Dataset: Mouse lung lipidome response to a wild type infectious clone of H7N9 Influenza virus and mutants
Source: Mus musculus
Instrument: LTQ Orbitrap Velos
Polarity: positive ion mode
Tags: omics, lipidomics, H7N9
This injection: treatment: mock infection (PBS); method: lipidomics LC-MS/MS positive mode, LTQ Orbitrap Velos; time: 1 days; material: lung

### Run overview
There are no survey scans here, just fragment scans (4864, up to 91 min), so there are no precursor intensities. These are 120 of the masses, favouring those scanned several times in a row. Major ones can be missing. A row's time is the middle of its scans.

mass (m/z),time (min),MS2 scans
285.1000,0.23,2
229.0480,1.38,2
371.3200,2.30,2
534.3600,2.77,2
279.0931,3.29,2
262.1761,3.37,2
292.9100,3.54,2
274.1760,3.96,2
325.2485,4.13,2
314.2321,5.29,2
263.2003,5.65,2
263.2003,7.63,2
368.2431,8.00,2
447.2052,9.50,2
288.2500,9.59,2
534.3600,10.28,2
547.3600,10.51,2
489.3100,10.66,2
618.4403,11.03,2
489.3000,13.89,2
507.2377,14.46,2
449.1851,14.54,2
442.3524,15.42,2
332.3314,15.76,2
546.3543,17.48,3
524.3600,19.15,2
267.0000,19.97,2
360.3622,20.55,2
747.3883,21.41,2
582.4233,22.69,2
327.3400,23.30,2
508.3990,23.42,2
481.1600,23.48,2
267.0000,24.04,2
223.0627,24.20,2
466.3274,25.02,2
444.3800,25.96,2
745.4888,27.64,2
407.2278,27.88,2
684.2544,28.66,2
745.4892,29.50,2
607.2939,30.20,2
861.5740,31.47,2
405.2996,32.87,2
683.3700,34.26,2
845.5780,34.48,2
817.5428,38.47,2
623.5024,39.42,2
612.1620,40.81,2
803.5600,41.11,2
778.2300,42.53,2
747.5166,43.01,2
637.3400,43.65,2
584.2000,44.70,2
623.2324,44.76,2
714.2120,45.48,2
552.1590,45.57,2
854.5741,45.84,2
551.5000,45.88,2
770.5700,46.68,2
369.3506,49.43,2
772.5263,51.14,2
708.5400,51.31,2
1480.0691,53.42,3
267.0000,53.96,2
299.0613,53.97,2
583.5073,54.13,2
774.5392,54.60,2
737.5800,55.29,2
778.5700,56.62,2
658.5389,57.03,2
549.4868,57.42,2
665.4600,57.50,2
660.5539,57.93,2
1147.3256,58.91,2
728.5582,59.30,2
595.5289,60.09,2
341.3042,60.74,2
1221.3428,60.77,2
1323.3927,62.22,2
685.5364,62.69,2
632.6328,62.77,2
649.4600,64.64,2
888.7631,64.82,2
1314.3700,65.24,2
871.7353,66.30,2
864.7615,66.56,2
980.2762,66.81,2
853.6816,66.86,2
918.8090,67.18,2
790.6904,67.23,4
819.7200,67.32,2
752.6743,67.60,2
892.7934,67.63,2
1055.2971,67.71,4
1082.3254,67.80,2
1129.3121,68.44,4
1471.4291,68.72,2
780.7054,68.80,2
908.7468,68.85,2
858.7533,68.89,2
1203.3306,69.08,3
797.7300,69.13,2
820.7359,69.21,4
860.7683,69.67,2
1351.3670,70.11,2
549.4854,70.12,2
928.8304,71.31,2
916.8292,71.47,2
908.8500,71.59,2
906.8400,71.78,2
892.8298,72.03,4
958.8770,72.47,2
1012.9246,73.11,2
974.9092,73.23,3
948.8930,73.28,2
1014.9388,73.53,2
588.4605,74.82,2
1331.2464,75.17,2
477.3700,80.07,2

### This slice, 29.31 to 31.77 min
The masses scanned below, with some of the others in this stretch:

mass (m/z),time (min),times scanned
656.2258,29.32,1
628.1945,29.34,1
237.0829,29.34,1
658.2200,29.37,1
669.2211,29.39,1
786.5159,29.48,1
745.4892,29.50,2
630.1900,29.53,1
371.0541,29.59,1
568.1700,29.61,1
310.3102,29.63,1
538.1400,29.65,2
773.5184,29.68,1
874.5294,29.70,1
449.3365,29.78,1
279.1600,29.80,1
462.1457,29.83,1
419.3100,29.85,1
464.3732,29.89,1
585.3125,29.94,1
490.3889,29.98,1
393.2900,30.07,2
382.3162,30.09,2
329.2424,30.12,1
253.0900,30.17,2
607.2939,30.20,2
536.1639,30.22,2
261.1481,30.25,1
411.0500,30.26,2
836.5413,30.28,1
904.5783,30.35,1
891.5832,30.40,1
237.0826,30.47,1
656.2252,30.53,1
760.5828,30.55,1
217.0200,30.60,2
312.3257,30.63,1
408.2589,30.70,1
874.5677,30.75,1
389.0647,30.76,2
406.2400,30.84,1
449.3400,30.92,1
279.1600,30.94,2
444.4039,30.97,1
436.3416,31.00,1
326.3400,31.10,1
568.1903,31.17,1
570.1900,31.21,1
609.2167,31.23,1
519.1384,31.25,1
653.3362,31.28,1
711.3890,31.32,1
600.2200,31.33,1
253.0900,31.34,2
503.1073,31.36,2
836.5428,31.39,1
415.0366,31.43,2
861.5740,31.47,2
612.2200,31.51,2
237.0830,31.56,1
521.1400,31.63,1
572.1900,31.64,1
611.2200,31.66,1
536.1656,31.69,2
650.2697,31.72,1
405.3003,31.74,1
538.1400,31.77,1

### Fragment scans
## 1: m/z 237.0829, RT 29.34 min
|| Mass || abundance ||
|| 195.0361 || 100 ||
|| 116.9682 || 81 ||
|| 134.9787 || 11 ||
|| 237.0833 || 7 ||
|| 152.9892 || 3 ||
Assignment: Reads as inorganic or metal-containing ion.

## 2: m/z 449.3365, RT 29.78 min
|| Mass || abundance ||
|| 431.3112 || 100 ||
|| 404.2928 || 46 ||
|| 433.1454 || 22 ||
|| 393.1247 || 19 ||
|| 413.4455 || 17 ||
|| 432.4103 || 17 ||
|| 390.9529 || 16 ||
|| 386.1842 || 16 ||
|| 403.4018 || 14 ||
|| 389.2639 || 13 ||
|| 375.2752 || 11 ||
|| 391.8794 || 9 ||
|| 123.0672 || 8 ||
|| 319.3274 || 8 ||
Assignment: Best ion formula, uncertain: C26H45N2O4+. A better scan would help confirm this. Some main peaks are unassigned, so the spectrum may be mixed.

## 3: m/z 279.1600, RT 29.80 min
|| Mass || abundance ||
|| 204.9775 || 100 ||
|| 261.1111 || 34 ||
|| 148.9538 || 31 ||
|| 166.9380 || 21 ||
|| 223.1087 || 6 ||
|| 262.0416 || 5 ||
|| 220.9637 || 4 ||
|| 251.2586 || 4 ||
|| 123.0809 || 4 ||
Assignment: Best ion formula, uncertain: C16H23O4+. A better scan would help confirm this. Some main peaks are unassigned, so the spectrum may be mixed.

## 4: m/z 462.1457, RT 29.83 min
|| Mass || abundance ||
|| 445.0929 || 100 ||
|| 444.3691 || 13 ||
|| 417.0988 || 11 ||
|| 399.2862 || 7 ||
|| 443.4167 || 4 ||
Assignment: Reads as siloxane background ion. A better scan would help confirm this.

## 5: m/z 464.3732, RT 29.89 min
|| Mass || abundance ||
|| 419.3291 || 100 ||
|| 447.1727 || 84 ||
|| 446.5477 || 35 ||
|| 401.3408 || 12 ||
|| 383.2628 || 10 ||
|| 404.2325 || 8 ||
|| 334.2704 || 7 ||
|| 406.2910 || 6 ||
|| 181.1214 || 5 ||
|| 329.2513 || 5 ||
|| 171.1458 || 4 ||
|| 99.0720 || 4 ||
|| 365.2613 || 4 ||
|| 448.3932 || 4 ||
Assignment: Ion formula C28H50NO4+; adduct and structure open. A better scan would help confirm this. Some main peaks are unassigned, so the spectrum may be mixed.

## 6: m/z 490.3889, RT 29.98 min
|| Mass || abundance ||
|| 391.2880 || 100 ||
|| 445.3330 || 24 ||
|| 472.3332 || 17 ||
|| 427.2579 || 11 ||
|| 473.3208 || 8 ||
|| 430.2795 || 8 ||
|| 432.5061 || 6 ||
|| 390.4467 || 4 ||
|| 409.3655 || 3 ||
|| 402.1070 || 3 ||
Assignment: Best ion formula, uncertain: C30H52NO4+.

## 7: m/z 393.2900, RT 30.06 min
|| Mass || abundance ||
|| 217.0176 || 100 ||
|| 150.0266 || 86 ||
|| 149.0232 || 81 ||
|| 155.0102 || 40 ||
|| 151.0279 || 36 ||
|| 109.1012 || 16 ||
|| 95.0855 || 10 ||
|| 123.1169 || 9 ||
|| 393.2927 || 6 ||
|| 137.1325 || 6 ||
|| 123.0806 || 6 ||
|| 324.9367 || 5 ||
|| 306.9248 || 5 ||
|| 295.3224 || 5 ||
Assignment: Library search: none. Formula: undetermined. Small ions: 137.1325 C10H17+, 123.1169 C9H15+, 123.0806 C8H11O+, 109.1012 C8H13+, 95.0855 C7H11+.

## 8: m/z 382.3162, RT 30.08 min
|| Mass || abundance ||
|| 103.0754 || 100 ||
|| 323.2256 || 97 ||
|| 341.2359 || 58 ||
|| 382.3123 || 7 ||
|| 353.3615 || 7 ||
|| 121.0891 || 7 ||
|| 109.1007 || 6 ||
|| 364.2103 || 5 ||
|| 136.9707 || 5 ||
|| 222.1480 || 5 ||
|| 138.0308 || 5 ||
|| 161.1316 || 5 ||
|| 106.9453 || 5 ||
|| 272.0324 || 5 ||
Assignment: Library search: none. Formula: undetermined. Small ions: 109.1007 C8H13+, 103.0754 C5H11O2+.

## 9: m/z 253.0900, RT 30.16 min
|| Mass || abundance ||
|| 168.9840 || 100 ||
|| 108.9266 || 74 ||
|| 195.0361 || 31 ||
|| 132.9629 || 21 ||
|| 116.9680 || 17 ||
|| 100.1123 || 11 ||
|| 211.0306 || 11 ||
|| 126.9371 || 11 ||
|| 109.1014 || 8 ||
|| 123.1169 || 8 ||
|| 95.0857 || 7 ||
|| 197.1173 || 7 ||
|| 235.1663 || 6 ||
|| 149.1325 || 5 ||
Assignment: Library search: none. Formula: undetermined. Small ions: 149.1325 C11H17+, 123.1169 C9H15+, 109.1014 C8H13+, 95.0857 C7H11+.

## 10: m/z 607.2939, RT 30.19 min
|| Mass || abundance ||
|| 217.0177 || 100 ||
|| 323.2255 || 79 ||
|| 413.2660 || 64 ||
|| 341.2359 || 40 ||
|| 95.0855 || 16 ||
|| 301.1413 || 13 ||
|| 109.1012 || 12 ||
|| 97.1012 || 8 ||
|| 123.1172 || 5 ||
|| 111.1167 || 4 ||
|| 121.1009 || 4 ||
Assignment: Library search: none. Formula: undetermined. Small ions: 123.1172 C9H15+, 109.1012 C8H13+, 97.1012 C7H13+, 95.0855 C7H11+.

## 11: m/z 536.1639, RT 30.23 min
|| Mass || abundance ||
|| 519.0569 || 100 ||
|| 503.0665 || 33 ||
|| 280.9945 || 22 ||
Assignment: Reads as siloxane background ion. A better scan would help confirm this.

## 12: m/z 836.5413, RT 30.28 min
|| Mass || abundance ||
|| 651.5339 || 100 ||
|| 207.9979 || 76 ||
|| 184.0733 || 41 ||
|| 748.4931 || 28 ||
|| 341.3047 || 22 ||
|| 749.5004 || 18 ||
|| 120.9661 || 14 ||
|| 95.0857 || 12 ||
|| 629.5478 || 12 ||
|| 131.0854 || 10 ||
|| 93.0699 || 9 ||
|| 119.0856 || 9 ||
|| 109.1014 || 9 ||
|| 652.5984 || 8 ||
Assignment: Fragments are those of a phosphatidylserine. Mass fits PS 40:6, C46H78NO10P, as [M+H]+.
Annotated peaks:
748.4931: C42H71NO8P+ (loss of C4H8O2)
629.5478: C41H73O4+
341.3047: C21H41O3+
131.0854: C10H11+
119.0856: C9H11+
109.1014: C8H13+
95.0857: C7H11+
93.0699: C7H9+

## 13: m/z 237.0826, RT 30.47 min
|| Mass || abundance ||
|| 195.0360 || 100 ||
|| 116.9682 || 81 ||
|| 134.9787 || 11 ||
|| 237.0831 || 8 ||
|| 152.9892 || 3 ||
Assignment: Reads as inorganic or metal-containing ion.

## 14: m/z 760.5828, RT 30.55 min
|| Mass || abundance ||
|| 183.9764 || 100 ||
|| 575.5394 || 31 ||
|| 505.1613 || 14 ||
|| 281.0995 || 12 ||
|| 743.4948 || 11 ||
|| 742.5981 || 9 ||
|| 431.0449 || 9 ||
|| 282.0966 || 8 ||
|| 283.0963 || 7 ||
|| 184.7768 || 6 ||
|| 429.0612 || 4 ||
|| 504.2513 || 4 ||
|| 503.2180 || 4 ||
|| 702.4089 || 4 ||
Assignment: Ion formula C42H83NO8P+; adduct and structure open.
Annotated peaks:
575.5394: C38H71O3+

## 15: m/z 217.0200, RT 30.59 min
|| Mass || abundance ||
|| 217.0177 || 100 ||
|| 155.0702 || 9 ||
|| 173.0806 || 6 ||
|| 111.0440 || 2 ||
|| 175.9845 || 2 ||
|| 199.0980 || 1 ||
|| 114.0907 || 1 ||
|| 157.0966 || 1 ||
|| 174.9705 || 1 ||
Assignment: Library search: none. Formula: undetermined.

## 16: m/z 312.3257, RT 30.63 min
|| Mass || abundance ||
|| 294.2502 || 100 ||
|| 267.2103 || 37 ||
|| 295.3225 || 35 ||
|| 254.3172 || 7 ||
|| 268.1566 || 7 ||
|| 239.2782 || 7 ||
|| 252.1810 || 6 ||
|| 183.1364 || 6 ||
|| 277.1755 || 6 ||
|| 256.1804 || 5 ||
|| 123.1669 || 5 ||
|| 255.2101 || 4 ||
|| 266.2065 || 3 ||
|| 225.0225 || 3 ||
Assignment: Best ion formula, uncertain: C20H42NO+. Some main peaks are unassigned, so the spectrum may be mixed.

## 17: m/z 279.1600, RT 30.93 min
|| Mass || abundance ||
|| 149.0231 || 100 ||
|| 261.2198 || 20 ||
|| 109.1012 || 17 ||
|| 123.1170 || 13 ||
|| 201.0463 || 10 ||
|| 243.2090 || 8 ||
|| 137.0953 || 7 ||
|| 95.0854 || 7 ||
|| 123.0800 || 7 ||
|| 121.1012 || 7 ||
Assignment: C16H23O4+; most likely C16H22O4 as [M+H]+. No structure assigned.
Annotated peaks:
149.0231: C8H5O3+
137.0953: C9H13O+
123.1170: C9H15+
123.0800: C8H11O+
121.1012: C9H13+
109.1012: C8H13+
95.0854: C7H11+

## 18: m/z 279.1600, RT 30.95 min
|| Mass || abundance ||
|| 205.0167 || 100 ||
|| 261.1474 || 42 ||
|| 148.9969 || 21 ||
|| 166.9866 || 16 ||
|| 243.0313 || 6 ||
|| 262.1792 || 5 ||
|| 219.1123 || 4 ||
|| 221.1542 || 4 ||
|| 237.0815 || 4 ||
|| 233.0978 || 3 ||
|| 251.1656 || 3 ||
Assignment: Best ion formula, uncertain: C16H23O4+. A better scan would help confirm this. Some main peaks are unassigned, so the spectrum may be mixed.

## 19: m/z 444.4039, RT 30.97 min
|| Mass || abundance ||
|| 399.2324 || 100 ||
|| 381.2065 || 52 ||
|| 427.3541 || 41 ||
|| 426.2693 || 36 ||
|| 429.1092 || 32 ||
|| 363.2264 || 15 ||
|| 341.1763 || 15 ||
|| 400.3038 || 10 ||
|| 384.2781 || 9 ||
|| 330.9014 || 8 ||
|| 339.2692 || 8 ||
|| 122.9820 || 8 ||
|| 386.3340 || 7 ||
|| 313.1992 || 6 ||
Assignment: Best ion formula, uncertain: C26H54NO4+. Some main peaks are unassigned, so the spectrum may be mixed.

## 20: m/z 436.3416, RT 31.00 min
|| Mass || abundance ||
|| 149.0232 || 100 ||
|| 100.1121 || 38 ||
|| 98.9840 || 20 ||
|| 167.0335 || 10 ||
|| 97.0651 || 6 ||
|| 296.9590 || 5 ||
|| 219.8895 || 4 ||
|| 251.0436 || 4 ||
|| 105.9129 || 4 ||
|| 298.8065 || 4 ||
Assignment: Best ion formula, uncertain: C26H46NO4+. This ion alone may not settle the call.
Annotated peaks:
167.0335: C8H7O4+
149.0232: C8H5O3+
97.0651: C6H9O+

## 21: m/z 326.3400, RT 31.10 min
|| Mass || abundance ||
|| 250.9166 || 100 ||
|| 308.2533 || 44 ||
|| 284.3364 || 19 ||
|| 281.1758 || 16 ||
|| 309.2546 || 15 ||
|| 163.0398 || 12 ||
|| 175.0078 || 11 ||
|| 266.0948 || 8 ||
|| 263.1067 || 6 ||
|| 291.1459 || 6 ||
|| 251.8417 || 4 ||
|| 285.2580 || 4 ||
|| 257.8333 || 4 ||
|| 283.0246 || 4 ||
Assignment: Best ion formula, uncertain: C21H44NO+. A better scan would help confirm this. Some main peaks are unassigned, so the spectrum may be mixed.

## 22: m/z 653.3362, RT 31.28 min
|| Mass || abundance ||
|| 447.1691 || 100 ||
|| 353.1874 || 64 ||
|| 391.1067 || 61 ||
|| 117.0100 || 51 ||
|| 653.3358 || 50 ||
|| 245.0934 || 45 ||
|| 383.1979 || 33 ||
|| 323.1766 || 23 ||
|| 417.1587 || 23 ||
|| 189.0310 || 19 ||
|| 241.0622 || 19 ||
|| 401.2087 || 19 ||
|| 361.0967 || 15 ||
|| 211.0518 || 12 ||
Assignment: Best ion formula, uncertain: C34H55O8P2+.
Annotated peaks:
653.3358: precursor
447.1691: C20H33O7P2+
417.1587: C19H31O6P2+
391.1067: C16H25O7P2+
383.1979: C20H32O5P+
361.0967: C15H23O6P2+
353.1874: C19H30O4P+
323.1766: C18H28O3P+
245.0934: C11H18O4P+
241.0622: C11H14O4P+
211.0518: C10H12O3P+
189.0310: C7H10O4P+

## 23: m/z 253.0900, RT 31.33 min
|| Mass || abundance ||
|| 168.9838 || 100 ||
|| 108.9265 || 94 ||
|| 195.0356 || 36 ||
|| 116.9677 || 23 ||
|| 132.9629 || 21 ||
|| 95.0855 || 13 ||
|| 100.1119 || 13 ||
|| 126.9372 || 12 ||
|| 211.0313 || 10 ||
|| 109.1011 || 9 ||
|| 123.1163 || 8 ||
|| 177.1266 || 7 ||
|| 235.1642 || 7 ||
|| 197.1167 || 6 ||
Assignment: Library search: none. Formula: undetermined. Small ions: 123.1163 C9H15+, 109.1011 C8H13+, 95.0855 C7H11+.

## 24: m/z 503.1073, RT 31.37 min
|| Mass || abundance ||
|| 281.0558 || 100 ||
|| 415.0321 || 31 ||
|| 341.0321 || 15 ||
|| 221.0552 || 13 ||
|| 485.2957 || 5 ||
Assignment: Reads as siloxane background ion. A better scan would help confirm this.

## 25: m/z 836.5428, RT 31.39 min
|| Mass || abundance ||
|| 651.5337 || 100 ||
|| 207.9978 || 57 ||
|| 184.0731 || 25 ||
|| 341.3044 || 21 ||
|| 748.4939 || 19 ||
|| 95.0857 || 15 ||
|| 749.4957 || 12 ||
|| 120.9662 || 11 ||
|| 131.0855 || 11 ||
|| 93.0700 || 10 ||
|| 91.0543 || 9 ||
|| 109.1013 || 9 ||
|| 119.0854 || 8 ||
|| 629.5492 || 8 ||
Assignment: Lipid: PS 40:6 (C46H78NO10P, [M+H]+).
Annotated peaks:
748.4939: C42H71NO8P+ (loss of C4H8O2)
629.5492: C41H73O4+
341.3044: C21H41O3+
131.0855: C10H11+
119.0854: C9H11+
109.1013: C8H13+
95.0857: C7H11+
93.0700: C7H9+
91.0543: C7H7+

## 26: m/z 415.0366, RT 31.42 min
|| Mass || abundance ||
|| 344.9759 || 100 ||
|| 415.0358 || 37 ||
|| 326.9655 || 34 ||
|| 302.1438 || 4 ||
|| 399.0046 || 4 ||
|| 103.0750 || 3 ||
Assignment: Reads as inorganic or metal-containing ion.

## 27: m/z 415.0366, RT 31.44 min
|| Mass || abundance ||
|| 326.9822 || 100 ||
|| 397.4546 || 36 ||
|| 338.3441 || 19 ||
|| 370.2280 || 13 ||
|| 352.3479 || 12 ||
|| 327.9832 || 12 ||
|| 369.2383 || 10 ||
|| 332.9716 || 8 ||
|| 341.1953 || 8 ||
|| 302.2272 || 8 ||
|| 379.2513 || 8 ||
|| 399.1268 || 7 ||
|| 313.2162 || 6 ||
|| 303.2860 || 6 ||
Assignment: Reads as inorganic or metal-containing ion. A better scan would help confirm this.

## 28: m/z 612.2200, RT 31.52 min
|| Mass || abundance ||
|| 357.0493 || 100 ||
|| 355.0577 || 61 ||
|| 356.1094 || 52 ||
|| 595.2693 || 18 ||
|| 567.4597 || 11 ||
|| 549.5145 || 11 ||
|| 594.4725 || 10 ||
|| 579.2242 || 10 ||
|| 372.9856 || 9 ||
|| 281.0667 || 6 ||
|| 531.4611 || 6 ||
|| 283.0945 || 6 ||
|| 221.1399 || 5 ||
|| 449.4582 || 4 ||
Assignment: Reads as siloxane background ion. A better scan would help confirm this.

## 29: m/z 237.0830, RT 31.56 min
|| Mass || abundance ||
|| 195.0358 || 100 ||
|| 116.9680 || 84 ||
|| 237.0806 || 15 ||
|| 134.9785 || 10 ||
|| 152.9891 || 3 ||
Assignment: Reads as inorganic or metal-containing ion.

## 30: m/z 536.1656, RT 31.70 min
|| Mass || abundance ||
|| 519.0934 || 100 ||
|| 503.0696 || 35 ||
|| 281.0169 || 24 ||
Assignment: Reads as siloxane background ion. A better scan would help confirm this.

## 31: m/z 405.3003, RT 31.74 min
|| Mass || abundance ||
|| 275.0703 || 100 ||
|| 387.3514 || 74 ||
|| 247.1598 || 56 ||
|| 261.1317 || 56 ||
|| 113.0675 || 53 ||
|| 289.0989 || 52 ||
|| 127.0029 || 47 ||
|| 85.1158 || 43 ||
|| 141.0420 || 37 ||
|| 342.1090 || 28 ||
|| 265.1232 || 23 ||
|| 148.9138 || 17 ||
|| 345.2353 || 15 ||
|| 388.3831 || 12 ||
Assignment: Best ion formula, uncertain: C25H41O4+. A better scan would help confirm this. Some main peaks are unassigned, so the spectrum may be mixed.

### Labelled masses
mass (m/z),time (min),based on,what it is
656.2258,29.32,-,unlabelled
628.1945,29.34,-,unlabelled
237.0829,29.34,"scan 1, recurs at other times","probably an inorganic or metal-containing ion (perhaps background, or a peak's tail)"
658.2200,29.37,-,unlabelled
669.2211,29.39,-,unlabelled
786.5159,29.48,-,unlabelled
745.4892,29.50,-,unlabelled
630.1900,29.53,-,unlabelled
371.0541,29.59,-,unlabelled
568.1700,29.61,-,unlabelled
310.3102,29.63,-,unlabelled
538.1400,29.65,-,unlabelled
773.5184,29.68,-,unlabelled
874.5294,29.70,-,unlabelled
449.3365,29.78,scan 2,tentatively C26H45N2O4+ (the spectrum may be mixed)
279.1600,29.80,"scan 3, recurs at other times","tentatively C16H23O4+ (the spectrum may be mixed) (perhaps background, or a peak's tail)"
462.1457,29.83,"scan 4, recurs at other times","probably a siloxane background ion (perhaps background, or a peak's tail)"
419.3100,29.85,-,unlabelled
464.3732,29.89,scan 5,probably C28H50NO4+ (the spectrum may be mixed)
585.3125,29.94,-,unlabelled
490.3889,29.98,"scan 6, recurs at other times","tentatively C30H52NO4+ (perhaps background, or a peak's tail)"
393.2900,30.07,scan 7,unlabelled
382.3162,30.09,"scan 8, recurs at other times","unlabelled (perhaps background, or a peak's tail)"
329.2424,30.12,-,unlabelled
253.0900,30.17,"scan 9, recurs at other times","unlabelled (perhaps background, or a peak's tail)"
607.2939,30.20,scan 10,unlabelled
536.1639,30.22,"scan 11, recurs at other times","probably a siloxane background ion (perhaps background, or a peak's tail)"
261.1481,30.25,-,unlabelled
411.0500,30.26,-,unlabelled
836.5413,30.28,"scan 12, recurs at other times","PS 40:6, C46H78NO10P [M+H]+ (perhaps background, or a peak's tail)"
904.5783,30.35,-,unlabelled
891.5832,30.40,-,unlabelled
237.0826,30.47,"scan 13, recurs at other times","probably an inorganic or metal-containing ion (perhaps background, or a peak's tail)"
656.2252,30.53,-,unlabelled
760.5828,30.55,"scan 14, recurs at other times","C42H83NO8P+ (perhaps background, or a peak's tail)"
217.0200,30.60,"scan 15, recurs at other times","unlabelled (perhaps background, or a peak's tail)"
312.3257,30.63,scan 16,tentatively C20H42NO+ (the spectrum may be mixed)
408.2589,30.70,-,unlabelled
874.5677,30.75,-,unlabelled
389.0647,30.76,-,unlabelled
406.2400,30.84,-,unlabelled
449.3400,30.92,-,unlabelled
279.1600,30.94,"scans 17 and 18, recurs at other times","probably C16H22O4 [M+H]+ (perhaps background, or a peak's tail)"
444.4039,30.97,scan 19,tentatively C26H54NO4+ (the spectrum may be mixed)
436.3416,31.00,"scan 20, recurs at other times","tentatively C26H46NO4+ (perhaps background, or a peak's tail)"
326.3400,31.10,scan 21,tentatively C21H44NO+ (the spectrum may be mixed)
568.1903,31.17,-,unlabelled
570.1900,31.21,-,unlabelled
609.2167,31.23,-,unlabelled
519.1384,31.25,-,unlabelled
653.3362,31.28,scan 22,tentatively C34H55O8P2+
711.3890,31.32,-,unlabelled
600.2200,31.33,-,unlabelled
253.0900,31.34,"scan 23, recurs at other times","unlabelled (perhaps background, or a peak's tail)"
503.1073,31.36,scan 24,probably a siloxane background ion
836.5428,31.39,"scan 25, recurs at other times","PS 40:6, C46H78NO10P [M+H]+ (perhaps background, or a peak's tail)"
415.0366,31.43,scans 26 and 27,probably an inorganic or metal-containing ion
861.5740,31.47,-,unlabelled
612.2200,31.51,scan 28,probably a siloxane background ion
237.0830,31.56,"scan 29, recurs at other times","probably an inorganic or metal-containing ion (perhaps background, or a peak's tail)"
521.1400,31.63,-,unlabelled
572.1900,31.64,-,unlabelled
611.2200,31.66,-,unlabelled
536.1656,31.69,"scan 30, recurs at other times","probably a siloxane background ion (perhaps background, or a peak's tail)"
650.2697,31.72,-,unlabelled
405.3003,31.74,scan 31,tentatively C25H41O4+ (the spectrum may be mixed)
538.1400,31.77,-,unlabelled